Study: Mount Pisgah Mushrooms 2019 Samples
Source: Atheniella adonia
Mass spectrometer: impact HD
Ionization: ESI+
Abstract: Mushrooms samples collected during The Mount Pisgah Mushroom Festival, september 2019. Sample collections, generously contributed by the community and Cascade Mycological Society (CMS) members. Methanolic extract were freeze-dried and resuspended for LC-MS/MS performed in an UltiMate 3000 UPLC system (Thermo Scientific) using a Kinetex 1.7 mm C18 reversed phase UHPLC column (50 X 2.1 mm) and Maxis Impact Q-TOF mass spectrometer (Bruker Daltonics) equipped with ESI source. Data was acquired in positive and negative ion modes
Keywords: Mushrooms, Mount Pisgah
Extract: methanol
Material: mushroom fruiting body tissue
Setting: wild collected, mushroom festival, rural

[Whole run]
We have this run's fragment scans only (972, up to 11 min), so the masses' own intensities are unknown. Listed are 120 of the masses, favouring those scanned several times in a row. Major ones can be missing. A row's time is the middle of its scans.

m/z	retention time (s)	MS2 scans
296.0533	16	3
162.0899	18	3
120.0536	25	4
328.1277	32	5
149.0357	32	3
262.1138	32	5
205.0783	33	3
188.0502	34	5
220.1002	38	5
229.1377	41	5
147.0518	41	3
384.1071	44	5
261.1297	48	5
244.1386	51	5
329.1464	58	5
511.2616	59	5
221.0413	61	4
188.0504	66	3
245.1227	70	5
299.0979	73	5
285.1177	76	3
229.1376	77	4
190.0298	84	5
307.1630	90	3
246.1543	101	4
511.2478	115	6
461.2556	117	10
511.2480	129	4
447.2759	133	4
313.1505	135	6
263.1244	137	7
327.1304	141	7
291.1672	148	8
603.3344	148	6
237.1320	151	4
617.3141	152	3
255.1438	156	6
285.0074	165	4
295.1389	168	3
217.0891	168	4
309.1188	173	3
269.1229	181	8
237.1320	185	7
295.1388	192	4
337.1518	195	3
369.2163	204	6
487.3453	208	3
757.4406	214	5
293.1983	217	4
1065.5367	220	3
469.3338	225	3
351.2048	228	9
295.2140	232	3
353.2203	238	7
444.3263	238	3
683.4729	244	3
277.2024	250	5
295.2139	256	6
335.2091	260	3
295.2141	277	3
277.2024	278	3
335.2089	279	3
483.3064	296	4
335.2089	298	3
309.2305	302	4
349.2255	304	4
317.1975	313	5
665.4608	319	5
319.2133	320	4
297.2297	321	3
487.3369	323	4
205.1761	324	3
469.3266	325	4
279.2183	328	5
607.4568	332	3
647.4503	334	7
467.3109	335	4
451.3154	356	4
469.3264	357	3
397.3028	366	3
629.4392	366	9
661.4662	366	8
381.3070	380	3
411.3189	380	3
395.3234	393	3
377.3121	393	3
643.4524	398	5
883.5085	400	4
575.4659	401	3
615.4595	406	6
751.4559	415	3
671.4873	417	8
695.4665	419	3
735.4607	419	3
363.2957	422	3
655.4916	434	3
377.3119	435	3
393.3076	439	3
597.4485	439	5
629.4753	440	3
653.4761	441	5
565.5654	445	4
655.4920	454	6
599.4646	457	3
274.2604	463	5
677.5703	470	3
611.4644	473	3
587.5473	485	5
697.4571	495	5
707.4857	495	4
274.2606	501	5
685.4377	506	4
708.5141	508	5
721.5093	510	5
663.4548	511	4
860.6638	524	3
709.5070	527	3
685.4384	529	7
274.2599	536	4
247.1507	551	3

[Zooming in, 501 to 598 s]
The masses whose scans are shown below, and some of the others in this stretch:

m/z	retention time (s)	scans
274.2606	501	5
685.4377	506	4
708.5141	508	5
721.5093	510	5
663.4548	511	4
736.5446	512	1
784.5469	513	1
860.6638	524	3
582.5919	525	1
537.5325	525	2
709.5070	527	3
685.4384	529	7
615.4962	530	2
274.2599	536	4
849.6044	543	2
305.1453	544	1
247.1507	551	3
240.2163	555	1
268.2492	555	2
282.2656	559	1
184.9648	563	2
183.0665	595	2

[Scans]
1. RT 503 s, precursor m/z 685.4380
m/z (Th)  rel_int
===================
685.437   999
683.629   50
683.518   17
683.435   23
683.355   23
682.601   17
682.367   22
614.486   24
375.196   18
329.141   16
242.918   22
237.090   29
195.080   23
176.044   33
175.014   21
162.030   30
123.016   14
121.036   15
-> Best ion formula, uncertain: C42H63NaO4P+. Another ion of the same compound would help confirm this.

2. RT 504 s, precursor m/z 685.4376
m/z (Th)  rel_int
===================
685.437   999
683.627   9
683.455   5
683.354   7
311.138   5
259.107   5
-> The ion is C42H63NaO4P+. Another ion of the same compound would help confirm this.

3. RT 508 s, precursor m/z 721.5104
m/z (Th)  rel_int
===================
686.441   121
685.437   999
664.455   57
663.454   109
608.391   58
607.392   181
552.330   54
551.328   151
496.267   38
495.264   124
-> Best ion formula, uncertain: C44H70N2O4P+. Another ion of the same compound would help confirm this. Much of the strong signal is not assigned to this ion.

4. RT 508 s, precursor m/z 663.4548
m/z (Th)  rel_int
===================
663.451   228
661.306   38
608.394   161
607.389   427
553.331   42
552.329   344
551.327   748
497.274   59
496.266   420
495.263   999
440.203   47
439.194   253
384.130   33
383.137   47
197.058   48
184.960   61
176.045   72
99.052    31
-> Likely Tris(2,4-di-tert-butylphenyl)phosphate, CC(C)(C)c1ccc(OP(=O)(Oc2ccc(C(C)(C)C)cc2C(C)(C)C)Oc2ccc(C(C)(C)C)cc2C(C)(C)C)c(C(C)(C)C)c1 (C42H63O4P, [M+H]+). (p = 0.83). Class: Organic phosphoric acids and derivatives.
Ranked candidates for C42H63O4P [M+H]+: Tris(2,4-di-tert-butylphenyl)phosphate, CC(C)(C)c1ccc(OP(=O)(Oc2ccc(C(C)(C)C)cc2C(C)(C)C)Oc2ccc(C(C)(C)C)cc2C(C)(C)C)c(C(C)(C)C)c1 (0.83); other (0.17)
Assigned peaks: 663.451 = C42H64O4P+ (precursor); 607.389 = C38H56O4P+ loss of C4H8; 551.327 = C34H48O4P+ loss of C8H16; 495.263 = C30H40O4P+ loss of C12H24

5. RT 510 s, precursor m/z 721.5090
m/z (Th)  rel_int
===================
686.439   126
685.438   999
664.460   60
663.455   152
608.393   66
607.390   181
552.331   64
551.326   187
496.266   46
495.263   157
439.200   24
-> Best ion formula, uncertain: C44H70N2O4P+. Another ion of the same compound would help confirm this. Much of the strong signal is not assigned to this ion.

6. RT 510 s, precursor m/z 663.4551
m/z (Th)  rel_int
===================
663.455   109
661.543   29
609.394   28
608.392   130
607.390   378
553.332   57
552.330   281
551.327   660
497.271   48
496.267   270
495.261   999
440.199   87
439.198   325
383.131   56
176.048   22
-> Best ion formula, uncertain: C42H64O4P+. Another ion of the same compound would help confirm this.

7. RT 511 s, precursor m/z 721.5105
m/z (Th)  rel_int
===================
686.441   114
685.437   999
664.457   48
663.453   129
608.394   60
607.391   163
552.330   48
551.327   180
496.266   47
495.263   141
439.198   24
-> Best ion formula, uncertain: C44H70N2O4P+. Another ion of the same compound would help confirm this. Much of the strong signal is not assigned to this ion.

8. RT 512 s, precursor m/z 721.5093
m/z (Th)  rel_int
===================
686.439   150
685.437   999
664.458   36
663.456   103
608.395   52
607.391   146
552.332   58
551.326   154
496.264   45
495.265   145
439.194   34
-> Best ion formula, uncertain: C44H70N2O4P+. Another ion of the same compound would help confirm this. Much of the strong signal is not assigned to this ion.

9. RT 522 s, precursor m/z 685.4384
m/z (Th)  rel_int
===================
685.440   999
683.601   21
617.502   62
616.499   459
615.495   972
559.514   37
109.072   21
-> Best ion formula, uncertain: C42H63NaO4P+. Another ion of the same compound would help confirm this. Much of the strong signal is not assigned to this ion.

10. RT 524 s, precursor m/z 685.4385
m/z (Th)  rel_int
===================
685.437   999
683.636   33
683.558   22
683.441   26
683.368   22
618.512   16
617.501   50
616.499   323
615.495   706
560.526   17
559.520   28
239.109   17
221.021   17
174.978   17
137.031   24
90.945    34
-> Best ion formula, uncertain: C42H63NaO4P+. Another ion of the same compound would help confirm this. Much of the strong signal is not assigned to this ion.

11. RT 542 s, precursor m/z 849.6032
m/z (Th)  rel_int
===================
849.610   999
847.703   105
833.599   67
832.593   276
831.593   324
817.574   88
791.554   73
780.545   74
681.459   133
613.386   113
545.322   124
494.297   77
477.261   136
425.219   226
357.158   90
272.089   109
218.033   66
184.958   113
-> Neutral losses: H2O to 831.593, CH4O to 817.574.

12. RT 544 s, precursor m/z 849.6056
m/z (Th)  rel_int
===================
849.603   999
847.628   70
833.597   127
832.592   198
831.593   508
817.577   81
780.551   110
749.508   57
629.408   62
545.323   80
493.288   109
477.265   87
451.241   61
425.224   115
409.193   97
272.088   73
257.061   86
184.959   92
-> Neutral losses: H2O to 831.593, CH4O to 817.577.

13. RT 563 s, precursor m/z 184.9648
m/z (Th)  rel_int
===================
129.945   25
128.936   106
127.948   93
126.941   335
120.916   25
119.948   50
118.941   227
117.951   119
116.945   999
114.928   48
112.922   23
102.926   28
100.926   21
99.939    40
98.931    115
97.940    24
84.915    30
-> Reads as inorganic or metal-containing ion. (p = 0.80)

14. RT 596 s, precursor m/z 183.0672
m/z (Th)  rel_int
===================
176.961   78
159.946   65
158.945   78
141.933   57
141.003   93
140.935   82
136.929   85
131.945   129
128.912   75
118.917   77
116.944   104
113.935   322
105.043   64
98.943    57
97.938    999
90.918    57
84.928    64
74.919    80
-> Reads as inorganic or metal-containing ion. This scan alone may not settle the call. (p = 0.64)

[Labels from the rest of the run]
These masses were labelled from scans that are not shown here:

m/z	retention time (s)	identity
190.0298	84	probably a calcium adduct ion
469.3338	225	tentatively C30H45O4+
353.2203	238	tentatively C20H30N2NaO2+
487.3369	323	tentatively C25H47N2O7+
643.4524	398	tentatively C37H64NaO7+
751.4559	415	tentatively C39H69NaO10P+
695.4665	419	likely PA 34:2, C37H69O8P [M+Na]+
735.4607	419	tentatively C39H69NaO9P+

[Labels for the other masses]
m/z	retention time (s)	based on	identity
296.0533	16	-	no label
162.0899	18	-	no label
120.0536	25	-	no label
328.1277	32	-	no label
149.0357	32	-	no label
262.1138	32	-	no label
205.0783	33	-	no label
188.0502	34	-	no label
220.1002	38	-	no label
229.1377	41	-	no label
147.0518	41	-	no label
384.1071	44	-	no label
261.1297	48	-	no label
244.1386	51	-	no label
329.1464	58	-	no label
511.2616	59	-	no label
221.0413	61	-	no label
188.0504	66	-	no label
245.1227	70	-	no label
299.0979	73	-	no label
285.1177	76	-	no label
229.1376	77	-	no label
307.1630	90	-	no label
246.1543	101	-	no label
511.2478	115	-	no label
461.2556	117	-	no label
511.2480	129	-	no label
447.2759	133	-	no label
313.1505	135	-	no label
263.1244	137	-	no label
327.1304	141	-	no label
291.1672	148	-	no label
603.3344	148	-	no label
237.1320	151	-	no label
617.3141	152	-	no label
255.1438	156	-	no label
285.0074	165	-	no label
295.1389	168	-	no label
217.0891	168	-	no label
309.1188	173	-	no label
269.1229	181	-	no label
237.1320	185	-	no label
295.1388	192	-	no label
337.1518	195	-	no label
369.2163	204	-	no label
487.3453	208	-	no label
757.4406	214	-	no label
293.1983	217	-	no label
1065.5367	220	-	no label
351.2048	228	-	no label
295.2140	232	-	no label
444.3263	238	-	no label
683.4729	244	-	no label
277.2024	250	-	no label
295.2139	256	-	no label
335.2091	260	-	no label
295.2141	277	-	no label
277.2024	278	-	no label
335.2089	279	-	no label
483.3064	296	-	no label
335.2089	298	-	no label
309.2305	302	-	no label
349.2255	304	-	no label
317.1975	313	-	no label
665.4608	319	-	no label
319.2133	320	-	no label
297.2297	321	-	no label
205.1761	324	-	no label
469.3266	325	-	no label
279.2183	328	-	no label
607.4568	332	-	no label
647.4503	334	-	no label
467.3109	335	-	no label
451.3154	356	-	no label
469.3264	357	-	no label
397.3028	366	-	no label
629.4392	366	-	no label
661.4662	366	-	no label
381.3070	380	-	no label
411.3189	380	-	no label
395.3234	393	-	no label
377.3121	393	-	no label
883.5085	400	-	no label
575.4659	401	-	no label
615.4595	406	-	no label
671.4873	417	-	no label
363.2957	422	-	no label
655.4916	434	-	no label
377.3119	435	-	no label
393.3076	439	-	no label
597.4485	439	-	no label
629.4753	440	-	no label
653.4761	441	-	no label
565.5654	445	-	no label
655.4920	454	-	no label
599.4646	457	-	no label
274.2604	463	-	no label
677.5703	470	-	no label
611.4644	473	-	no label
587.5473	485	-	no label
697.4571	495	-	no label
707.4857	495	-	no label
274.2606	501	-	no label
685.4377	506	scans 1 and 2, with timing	probably [M+Na]+ of the molecule that gives 663.4548 (likely Tris(2,4-di-tert-butylphenyl)phosphate), usually a lab contaminant
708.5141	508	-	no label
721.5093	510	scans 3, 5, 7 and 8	tentatively C44H70N2O4P+ (the spectrum may be mixed)
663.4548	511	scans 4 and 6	likely Tris(2,4-di-tert-butylphenyl)phosphate, C42H63O4P [M+H]+, usually a lab contaminant
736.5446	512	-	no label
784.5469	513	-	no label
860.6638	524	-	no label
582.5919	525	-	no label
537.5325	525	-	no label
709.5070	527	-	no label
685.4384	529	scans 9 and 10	tentatively C42H63NaO4P+ (the spectrum may be mixed)
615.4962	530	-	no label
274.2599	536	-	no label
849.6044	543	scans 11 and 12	no label
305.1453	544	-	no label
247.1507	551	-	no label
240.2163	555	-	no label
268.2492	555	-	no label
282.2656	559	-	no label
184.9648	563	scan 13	probably an inorganic or metal-containing ion
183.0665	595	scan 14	probably an inorganic or metal-containing ion

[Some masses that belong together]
- At 511 s, 2 masses probably come from one molecule, likely Tris(2,4-di-tert-butylphenyl)phosphate (C42H63O4P), usually a lab contaminant: 663.4548 [M+H]+ and 685.4377 [M+Na]+.